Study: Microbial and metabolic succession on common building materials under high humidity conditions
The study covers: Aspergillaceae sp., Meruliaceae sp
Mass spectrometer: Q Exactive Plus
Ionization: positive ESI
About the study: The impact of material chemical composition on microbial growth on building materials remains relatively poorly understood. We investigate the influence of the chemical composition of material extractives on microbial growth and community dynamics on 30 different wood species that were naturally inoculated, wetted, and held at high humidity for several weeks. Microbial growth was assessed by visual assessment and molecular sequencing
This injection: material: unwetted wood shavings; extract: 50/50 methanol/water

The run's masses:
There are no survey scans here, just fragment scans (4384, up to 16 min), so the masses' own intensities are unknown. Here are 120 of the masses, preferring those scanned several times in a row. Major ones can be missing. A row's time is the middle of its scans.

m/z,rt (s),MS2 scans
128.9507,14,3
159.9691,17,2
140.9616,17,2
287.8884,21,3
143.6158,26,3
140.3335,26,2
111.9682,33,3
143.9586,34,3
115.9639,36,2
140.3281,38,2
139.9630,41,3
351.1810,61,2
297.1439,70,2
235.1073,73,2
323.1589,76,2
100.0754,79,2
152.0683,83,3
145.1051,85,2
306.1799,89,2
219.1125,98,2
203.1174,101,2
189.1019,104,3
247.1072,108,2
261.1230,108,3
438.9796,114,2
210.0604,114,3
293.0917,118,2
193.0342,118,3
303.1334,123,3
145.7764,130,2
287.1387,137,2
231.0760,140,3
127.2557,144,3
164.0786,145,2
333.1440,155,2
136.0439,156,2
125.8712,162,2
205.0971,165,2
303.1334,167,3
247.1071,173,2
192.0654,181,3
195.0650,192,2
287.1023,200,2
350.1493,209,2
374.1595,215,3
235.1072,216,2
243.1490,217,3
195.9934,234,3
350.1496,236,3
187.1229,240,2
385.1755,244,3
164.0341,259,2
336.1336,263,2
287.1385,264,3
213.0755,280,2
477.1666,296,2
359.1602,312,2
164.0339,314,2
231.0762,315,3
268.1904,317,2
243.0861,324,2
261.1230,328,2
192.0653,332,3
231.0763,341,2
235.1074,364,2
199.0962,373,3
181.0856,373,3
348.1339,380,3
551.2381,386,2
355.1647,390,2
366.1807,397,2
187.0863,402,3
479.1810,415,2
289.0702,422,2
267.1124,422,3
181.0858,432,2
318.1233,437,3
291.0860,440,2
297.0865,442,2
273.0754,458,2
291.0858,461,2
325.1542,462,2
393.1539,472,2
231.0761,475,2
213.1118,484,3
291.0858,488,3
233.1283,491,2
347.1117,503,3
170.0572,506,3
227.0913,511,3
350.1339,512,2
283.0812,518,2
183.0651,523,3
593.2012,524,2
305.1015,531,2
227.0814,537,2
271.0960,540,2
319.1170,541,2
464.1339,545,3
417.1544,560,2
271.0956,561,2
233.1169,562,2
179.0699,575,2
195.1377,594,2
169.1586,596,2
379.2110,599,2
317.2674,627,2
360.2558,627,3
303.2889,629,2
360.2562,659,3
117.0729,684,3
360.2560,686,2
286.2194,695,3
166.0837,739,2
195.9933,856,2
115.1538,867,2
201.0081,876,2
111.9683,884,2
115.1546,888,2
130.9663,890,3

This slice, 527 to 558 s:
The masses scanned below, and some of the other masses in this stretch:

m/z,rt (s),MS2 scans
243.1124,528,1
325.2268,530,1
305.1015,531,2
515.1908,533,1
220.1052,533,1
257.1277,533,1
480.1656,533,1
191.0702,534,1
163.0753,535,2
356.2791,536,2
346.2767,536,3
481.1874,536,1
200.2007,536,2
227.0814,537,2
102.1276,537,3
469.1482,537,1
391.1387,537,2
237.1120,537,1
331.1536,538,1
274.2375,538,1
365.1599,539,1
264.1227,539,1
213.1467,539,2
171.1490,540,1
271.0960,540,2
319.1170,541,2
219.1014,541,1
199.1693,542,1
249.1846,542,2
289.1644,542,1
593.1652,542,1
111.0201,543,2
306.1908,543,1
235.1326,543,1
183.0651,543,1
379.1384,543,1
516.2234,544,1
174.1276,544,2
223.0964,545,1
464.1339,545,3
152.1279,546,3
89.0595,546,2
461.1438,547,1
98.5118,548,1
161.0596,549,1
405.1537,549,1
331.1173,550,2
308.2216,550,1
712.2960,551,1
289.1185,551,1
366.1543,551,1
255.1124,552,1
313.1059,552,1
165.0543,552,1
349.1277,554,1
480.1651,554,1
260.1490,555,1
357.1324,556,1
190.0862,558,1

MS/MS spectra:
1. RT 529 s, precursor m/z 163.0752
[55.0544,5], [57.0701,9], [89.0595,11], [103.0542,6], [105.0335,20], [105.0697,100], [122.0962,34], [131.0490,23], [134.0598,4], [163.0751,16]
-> The ion is C10H11O2+. May be an in-source fragment.
Fragment ions: 55.0544 = C4H7+; 103.0542 = C8H7+ (C2H4O2 lost); 105.0335 = C7H5O+ (C3H6O lost); 105.0697 = C8H9+ (C2H2O2 lost); 131.0490 = C9H7O+ (CH4O lost); 163.0751 = C10H11O2+ precursor

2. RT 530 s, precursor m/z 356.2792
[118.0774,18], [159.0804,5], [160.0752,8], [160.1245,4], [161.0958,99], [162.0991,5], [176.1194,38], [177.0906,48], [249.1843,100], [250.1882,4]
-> Ion formula probably C20H38NO4+.
Fragment ions: 118.0774 = C9H10+•; 159.0804 = C11H11O+; 160.0752 = C10H10NO+; 161.0958 = C11H13O+; 176.1194 = C12H16O+•; 177.0906 = C11H13O2+

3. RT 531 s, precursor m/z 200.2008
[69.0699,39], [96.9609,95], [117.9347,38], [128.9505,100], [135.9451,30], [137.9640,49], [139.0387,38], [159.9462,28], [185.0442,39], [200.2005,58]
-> Ion formula probably C12H26NO+. A better scan would help confirm this. Much of the strong signal is not assigned to this ion.

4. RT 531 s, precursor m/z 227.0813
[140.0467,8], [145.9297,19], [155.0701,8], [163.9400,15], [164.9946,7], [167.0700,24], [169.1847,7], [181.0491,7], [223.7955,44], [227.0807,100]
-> Unassigned.

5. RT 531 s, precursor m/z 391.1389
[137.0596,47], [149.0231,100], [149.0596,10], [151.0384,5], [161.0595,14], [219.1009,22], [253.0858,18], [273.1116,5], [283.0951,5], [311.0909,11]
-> Ion C20H23O8+, likely [M+H]+ of C20H22O8; structure open.
Fragment ions: 137.0596 = C8H9O2+; 149.0231 = C8H5O3+; 149.0596 = C9H9O2+; 151.0384 = C8H7O3+; 161.0595 = C10H9O2+; 219.1009 = C13H15O3+; 253.0858 = C16H13O3+; 273.1116 = C16H17O4+; 283.0951 = C17H15O4+; 311.0909 = C18H15O5+

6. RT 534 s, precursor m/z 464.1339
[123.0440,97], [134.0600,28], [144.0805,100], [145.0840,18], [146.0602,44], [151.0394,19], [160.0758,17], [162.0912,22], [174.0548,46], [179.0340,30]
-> Formula candidates: C25H22NO8+, score 0.68. Under C25H22NO8+: peaks explained: 179.0340 C9H7O4+, 174.0548 C10H8NO2+, 162.0912 C10H12NO+, 160.0758 C10H10NO+, 151.0394 C8H7O3+, 146.0602 C9H8NO+, 144.0805 C10H10N+, 134.0600 C8H8NO+, 123.0440 C7H7O2+.

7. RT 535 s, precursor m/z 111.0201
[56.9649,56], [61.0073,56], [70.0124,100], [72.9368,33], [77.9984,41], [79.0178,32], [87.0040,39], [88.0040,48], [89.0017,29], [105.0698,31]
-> Unknown.

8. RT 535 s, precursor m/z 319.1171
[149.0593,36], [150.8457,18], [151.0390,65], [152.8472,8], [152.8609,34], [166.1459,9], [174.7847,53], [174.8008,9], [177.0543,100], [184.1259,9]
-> Ion formula probably C17H19O6+. This ion alone may not settle the call.
Fragment ions: 149.0593 = C9H9O2+; 151.0390 = C8H7O3+; 177.0543 = C10H9O3+

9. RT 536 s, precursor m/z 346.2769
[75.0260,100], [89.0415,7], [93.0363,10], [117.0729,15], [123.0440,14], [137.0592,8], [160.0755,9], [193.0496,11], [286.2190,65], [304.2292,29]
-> Formula candidates: C19H40NO2S+, score 0.21. Mass differences fit C3H6 to 304.2292. Fragments with one fitting formula: 123.0440 C7H7O2+.

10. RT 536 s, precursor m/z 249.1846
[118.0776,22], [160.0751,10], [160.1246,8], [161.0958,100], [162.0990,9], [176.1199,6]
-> Ion C16H25O2+, likely [M+H]+ of C16H24O2; structure open.
Fragment ions: 118.0776 = C9H10+•; 161.0958 = C11H13O+ (C5H12O lost)

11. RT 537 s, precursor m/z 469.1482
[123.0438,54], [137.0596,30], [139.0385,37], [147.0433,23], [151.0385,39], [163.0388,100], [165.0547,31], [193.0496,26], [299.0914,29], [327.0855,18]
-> Ion C25H25O9+, likely [M+H]+ of C25H24O9; structure open. Likely class: Flavonoids.
Fragment ions: 123.0438 = C7H7O2+; 137.0596 = C8H9O2+; 139.0385 = C7H7O3+; 147.0433 = C9H7O2+; 151.0385 = C8H7O3+; 163.0388 = C9H7O3+; 165.0547 = C9H9O3+; 193.0496 = C10H9O4+; 299.0914 = C17H15O5+; 327.0855 = C18H15O6+

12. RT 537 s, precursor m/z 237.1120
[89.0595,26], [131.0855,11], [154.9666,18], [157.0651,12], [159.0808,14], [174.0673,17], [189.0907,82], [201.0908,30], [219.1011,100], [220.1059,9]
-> Ion C13H17O4+, likely [M+H]+ of C13H16O4; structure open.
Structure candidates for C13H16O4 [M+H]+, most likely first: COc1cc(C2OCC3COCC32)ccc1O: 0.29; COc1cc(C23COCC2COC3)ccc1O: 0.14; something else: 0.57
Fragment ions: 89.0595 = C4H9O2+; 131.0855 = C10H11+; 157.0651 = C11H9O+; 159.0808 = C11H11O+ (C2H6O3 lost); 174.0673 = C11H10O2+•; 189.0907 = C12H13O2+ (CH4O2 lost); 201.0908 = C13H13O2+ (2 H2O lost); 219.1011 = C13H15O3+ (H2O lost)

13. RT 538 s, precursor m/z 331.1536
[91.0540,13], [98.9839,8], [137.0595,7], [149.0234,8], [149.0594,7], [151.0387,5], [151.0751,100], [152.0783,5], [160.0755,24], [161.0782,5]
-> Ion C19H23O5+, likely [M+H]+ of C19H22O5; structure open.
Fragment ions: 91.0540 = C7H7+; 137.0595 = C8H9O2+; 149.0234 = C8H5O3+; 149.0594 = C9H9O2+; 151.0387 = C8H7O3+; 151.0751 = C9H11O2+

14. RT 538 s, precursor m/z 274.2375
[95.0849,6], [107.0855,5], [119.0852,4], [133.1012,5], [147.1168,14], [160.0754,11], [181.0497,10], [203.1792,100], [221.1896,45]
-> Ion C15H32NO3+, likely [M+NH4]+ of C15H28O3; structure open. Likely class: Prenol lipids.
Fragment ions: 95.0849 = C7H11+; 107.0855 = C8H11+; 119.0852 = C9H11+; 133.1012 = C10H13+; 147.1168 = C11H15+; 203.1792 = C15H23+; 221.1896 = C15H25O+ (2 H2O + NH3 lost)

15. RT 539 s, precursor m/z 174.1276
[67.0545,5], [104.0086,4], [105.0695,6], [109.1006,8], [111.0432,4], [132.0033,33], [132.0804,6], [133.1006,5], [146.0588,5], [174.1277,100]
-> Ion formula probably C12H16N+.

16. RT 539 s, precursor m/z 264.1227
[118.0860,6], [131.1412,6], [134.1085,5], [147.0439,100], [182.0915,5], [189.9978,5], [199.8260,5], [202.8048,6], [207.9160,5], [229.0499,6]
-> Ion formula probably C14H18NO4+. This ion alone may not settle the call.
Fragment ions: 147.0439 = C9H7O2+

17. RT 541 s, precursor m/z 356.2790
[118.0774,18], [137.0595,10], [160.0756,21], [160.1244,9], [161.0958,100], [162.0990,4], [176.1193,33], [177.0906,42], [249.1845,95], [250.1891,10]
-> Ion formula probably C20H38NO4+.
Fragment ions: 118.0774 = C9H10+•; 137.0595 = C8H9O2+; 160.0756 = C10H10NO+; 161.0958 = C11H13O+; 176.1193 = C12H16O+•; 177.0906 = C11H13O2+

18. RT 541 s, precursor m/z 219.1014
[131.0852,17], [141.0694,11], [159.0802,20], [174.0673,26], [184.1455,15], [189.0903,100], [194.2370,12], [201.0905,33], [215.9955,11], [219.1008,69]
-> Comes out with scan 12, and together they fit one molecule, C13H16O4, as [M+H]+ there and [M+H-H2O]+ here. That would make the ion C13H15O3+.
Fragment ions: 131.0852 = C10H11+ (C3H4O3 lost); 141.0694 = C11H9+ (C2H6O3 lost); 159.0802 = C11H11O+ (C2H4O2 lost); 174.0673 = C11H10O2+•; 189.0903 = C12H13O2+ (CH2O lost); 201.0905 = C13H13O2+ (H2O lost); 219.1008 = C13H15O3+ precursor

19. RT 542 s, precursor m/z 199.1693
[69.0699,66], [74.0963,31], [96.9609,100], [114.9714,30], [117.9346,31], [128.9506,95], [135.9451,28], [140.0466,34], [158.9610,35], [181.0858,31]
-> Ion C12H23O2+, likely [M+H]+ of C12H22O2; structure open. Much of the strong signal is not assigned to this ion.

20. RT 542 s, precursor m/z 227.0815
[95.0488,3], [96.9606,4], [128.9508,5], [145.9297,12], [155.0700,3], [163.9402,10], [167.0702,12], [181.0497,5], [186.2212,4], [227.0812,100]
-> No annotation.

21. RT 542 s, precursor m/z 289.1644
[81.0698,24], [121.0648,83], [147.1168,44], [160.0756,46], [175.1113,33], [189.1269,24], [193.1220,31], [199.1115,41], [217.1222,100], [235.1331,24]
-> Ion C14H25O6+, likely [M+H]+ of C14H24O6; structure open.
Structure candidates for C14H24O6 [M+H]+, most likely first: 3,10-dihydroxy-4,9-dimethyldodec-6-enedioic acid, CC(CC=CCC(C)C(O)CC(=O)O)C(O)CC(=O)O: 0.30; something else: 0.70
Fragment ions: 81.0698 = C6H9+; 121.0648 = C8H9O+; 147.1168 = C11H15+; 175.1113 = C12H15O+; 189.1269 = C13H17O+; 193.1220 = C12H17O2+; 199.1115 = C14H15O+; 217.1222 = C14H17O2+; 235.1331 = C14H19O3+ (3 H2O lost)

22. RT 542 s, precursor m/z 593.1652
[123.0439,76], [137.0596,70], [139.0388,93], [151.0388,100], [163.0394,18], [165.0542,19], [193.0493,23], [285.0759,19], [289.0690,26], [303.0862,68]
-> The ion is C31H29O12+. Likely class: Flavonoids.
Fragment ions: 123.0439 = C7H7O2+; 137.0596 = C8H9O2+; 139.0388 = C7H7O3+; 151.0388 = C8H7O3+; 163.0394 = C9H7O3+; 165.0542 = C9H9O3+; 193.0493 = C10H9O4+; 285.0759 = C16H13O5+; 289.0690 = C15H13O6+; 303.0862 = C16H15O6+

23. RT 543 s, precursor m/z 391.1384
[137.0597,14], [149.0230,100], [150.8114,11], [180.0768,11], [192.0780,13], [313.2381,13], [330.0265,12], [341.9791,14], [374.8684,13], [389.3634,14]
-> Ion formula probably C20H23O8+.
Fragment ions: 137.0597 = C8H9O2+; 149.0230 = C8H5O3+; 192.0780 = C11H12O3+•

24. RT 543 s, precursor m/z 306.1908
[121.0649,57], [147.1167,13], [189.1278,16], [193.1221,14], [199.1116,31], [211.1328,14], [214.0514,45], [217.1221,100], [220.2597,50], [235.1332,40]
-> Elutes with scan 21, and the two masses fit one molecule, C14H24O6, as [M+H]+ there and [M+NH4]+ here. That would make the ion C14H28NO6+.
Fragment ions: 121.0649 = C8H9O+; 147.1167 = C11H15+; 189.1278 = C13H17O+; 193.1221 = C12H17O2+; 211.1328 = C12H19O3+; 217.1221 = C14H17O2+; 235.1332 = C14H19O3+

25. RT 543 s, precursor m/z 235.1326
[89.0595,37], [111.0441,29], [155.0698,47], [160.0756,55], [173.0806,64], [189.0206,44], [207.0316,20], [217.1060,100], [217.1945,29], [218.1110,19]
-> The ion is C14H19O3+. A better scan would help confirm this. Much of the strong signal is not assigned to this ion.

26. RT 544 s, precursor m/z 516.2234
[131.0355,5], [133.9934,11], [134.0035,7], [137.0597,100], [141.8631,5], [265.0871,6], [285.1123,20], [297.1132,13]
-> Ion C27H34NO9+, likely [M+NH4]+ of C27H30O9; structure open.
Structure candidates for C27H30O9 [M+NH4]+, most likely first: COc1cc(C(CO)C(O)c2cc(OC)c3c(c2)C(CO)C(c2ccc(O)c(OC)c2)O3)ccc1O: 0.45; something else: 0.55
Fragment ions: 137.0597 = C8H9O2+; 285.1123 = C17H17O4+; 297.1132 = C18H17O4+

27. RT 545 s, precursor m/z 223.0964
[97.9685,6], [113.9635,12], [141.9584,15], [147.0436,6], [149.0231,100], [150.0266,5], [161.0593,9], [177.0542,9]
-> Tentatively Diethyl phthalate, CCOC(=O)c1ccccc1C(=O)OCC (C12H14O4, [M+H]+). Likely class: Benzene and substituted derivatives.
Structure candidates for C12H14O4 [M+H]+, most likely first: Diethyl phthalate, CCOC(=O)c1ccccc1C(=O)OCC: 0.63; something else: 0.37
Fragment ions: 147.0436 = C9H7O2+ (C3H8O2 lost); 149.0231 = C8H5O3+ (C4H10O lost); 161.0593 = C10H9O2+ (C2H6O2 lost); 177.0542 = C10H9O3+ (C2H6O lost)

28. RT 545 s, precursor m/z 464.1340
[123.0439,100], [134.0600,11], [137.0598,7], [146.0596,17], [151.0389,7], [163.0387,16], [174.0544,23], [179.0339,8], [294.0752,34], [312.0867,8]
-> Formula candidates: C25H22NO8+, score 0.58. Under C25H22NO8+: assigned ions: 312.0867 C17H14NO5+, 294.0752 C17H12NO4+, 179.0339 C9H7O4+, 174.0544 C10H8NO2+, 163.0387 C9H7O3+, 151.0389 C8H7O3+, 146.0596 C9H8NO+, 137.0598 C8H9O2+, 134.0600 C8H8NO+, 123.0439 C7H7O2+.

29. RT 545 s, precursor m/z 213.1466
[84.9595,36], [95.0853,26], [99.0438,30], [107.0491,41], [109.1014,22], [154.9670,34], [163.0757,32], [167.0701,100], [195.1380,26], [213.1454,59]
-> Ion formula probably C10H22NaO3+. This ion alone may not settle the call.

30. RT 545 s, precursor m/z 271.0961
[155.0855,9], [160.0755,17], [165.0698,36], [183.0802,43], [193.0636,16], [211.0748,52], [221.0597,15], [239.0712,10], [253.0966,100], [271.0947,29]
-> The ion is C16H15O4+.
Fragment ions: 155.0855 = C12H11+; 165.0698 = C13H9+; 183.0802 = C13H11O+ (C3H4O3 lost); 193.0636 = C14H9O+ (C2H6O3 lost); 211.0748 = C14H11O2+ (C2H4O2 lost); 221.0597 = C15H9O2+; 271.0947 = C16H15O4+ precursor

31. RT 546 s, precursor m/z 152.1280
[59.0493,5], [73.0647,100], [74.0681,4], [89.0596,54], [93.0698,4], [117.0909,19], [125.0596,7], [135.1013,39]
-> Tentatively 2-(2-Ethoxyethoxy)ethanol, CCOCCOCCO (C6H14O3, [M+NH4]+). Likely class: Organooxygen compounds.
Structure candidates for C6H14O3 [M+NH4]+, most likely first: 2-(2-Ethoxyethoxy)ethanol, CCOCCOCCO: 0.54; something else: 0.46
Fragment ions: 59.0493 = C3H7O+; 73.0647 = C4H9O+; 89.0596 = C4H9O2+; 117.0909 = C6H13O2+ (H2O + NH3 lost); 135.1013 = C6H15O3+ (NH3 lost)

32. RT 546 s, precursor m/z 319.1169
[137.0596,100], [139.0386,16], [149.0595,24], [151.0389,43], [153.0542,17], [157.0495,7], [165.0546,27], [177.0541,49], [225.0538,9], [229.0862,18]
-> Ion C17H19O6+, likely [M+H]+ of C17H18O6; structure open.
Structure candidates for C17H18O6 [M+H]+, most likely first: Erone, COc1cc(C(=O)C(CO)Oc2ccccc2OC)ccc1O: 0.08; COc1cc(C(=O)C(CO)c2ccc(O)c(OC)c2)ccc1O: 0.03; something else: 0.89
Fragment ions: 137.0596 = C8H9O2+; 139.0386 = C7H7O3+; 149.0595 = C9H9O2+; 151.0389 = C8H7O3+; 153.0542 = C8H9O3+; 157.0495 = C7H9O4+; 165.0546 = C9H9O3+; 177.0541 = C10H9O3+; 225.0538 = C14H9O3+; 229.0862 = C14H13O3+ (C3H6O3 lost)

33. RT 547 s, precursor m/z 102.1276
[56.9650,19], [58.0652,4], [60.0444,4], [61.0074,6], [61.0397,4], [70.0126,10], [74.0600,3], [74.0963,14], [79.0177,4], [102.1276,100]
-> The ion is C6H16N+.

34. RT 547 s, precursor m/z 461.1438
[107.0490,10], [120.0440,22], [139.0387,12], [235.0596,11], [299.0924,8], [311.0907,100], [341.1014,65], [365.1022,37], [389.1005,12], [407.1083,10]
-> Ion C23H25O10+, likely [M+H]+ of C23H24O10; structure open.
Fragment ions: 107.0490 = C7H7O+; 139.0387 = C7H7O3+; 235.0596 = C12H11O5+; 299.0924 = C17H15O5+; 311.0907 = C18H15O5+; 341.1014 = C19H17O6+; 365.1022 = C21H17O6+; 389.1005 = C23H17O6+

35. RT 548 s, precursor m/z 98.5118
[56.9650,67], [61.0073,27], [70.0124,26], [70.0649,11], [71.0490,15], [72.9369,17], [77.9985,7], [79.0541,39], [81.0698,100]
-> No annotation.

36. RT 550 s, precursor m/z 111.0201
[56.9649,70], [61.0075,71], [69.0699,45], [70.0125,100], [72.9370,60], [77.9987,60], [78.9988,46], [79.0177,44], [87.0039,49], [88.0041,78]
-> No confident match or formula.

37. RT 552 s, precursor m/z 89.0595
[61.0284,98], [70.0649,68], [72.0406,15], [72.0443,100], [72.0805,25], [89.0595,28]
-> Mass differences fit C2H4 to 61.0284. Fragments with one fitting formula: 61.0284 C2H5O2+.

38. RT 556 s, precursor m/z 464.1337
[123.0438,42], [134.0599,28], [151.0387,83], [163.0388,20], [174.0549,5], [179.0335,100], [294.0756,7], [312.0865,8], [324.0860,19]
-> Formula candidates: C25H22NO8+, score 0.67. Under C25H22NO8+: assigned ions: 324.0860 C18H14NO5+, 312.0865 C17H14NO5+, 294.0756 C17H12NO4+, 179.0335 C9H7O4+, 174.0549 C10H8NO2+, 163.0388 C9H7O3+, 151.0387 C8H7O3+, 123.0438 C7H7O2+.

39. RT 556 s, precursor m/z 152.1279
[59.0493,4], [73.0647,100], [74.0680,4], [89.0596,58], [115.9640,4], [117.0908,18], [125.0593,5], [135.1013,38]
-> Tentatively 2-(2-Ethoxyethoxy)ethanol, CCOCCOCCO (C6H14O3, [M+NH4]+). Likely class: Organooxygen compounds.
Structure candidates for C6H14O3 [M+NH4]+, most likely first: 2-(2-Ethoxyethoxy)ethanol, CCOCCOCCO: 0.54; something else: 0.46
Fragment ions: 59.0493 = C3H7O+; 73.0647 = C4H9O+; 89.0596 = C4H9O2+; 117.0908 = C6H13O2+ (H2O + NH3 lost); 135.1013 = C6H15O3+ (NH3 lost)

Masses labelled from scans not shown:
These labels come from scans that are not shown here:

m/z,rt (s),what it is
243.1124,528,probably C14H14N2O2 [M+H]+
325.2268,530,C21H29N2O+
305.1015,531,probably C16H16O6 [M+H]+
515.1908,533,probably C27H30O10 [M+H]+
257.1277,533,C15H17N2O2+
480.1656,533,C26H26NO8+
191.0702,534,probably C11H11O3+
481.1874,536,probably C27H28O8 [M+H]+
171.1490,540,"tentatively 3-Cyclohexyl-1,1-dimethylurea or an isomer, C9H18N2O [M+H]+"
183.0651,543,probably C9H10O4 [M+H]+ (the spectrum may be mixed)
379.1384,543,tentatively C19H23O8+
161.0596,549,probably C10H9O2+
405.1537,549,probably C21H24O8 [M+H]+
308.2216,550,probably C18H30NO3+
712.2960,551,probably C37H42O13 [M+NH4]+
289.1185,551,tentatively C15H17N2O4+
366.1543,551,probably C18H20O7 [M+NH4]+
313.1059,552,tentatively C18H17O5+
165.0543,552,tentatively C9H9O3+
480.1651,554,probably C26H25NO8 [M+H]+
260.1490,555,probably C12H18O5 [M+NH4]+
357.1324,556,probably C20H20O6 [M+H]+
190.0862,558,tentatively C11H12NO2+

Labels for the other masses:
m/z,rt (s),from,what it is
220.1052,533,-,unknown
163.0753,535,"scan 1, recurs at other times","C10H11O2+ (perhaps background, or a peak's tail)"
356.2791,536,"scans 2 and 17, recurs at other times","tentatively C20H38NO4+ (perhaps background, or a peak's tail)"
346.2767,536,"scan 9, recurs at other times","unknown (perhaps background, or a peak's tail)"
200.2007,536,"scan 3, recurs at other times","tentatively C12H26NO+ (the spectrum may be mixed) (perhaps background, or a peak's tail)"
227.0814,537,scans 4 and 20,unknown
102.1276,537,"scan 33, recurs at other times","probably C6H16N+ (perhaps background, or a peak's tail)"
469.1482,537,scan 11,probably C25H24O9 [M+H]+
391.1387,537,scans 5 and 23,probably C20H22O8 [M+H]+
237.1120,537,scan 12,probably C13H16O4 [M+H]+
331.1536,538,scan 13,probably C19H22O5 [M+H]+
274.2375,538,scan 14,probably C15H28O3 [M+NH4]+
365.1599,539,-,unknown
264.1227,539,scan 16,tentatively C14H18NO4+
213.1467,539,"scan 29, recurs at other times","tentatively C10H22NaO3+ (perhaps background, or a peak's tail)"
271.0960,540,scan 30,C16H15O4+
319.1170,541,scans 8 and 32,probably C17H18O6 [M+H]+
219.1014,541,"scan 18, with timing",probably [M+H-H2O]+ of the molecule that gives 237.1120 (C13H16O4)
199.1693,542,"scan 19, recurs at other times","probably C12H22O2 [M+H]+ (the spectrum may be mixed) (perhaps background, or a peak's tail)"
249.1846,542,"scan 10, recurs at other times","probably C16H24O2 [M+H]+ (perhaps background, or a peak's tail)"
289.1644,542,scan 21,probably C14H24O6 [M+H]+
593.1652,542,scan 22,C31H29O12+
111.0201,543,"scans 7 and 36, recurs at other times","unknown (perhaps background, or a peak's tail)"
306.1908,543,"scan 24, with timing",probably [M+NH4]+ of the molecule that gives 289.1644 (C14H24O6)
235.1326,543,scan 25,probably C14H19O3+ (the spectrum may be mixed)
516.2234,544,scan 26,probably C27H30O9 [M+NH4]+
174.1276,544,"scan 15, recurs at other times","tentatively C12H16N+ (perhaps background, or a peak's tail)"
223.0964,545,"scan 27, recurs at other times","tentatively Diethyl phthalate, C12H14O4 [M+H]+, usually a lab contaminant (perhaps background, or a peak's tail)"
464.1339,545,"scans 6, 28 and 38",unknown
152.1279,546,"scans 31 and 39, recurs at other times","tentatively 2-(2-Ethoxyethoxy)ethanol, C6H14O3 [M+NH4]+, usually a lab contaminant (perhaps background, or a peak's tail)"
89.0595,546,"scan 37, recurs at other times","unknown (perhaps background, or a peak's tail)"
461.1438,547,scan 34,probably C23H24O10 [M+H]+
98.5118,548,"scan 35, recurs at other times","unknown (perhaps background, or a peak's tail)"
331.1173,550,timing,probably [M+H-H2O]+ of the molecule that gives 366.1543 (C18H20O7)
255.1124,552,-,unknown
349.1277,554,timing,probably [M+H]+ of the molecule that gives 366.1543 (C18H20O7)

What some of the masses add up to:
- At 537 s, 2 masses probably come from one molecule, C13H16O4: 237.1120 [M+H]+ and 219.1014 [M+H-H2O]+.
- At 542 s, 2 masses probably come from one molecule, C14H24O6: 289.1644 [M+H]+ and 306.1908 [M+NH4]+.
- At 551 s, 3 masses probably come from one molecule, C18H20O7: 366.1543 [M+NH4]+, 349.1277 [M+H]+ and 331.1173 [M+H-H2O]+.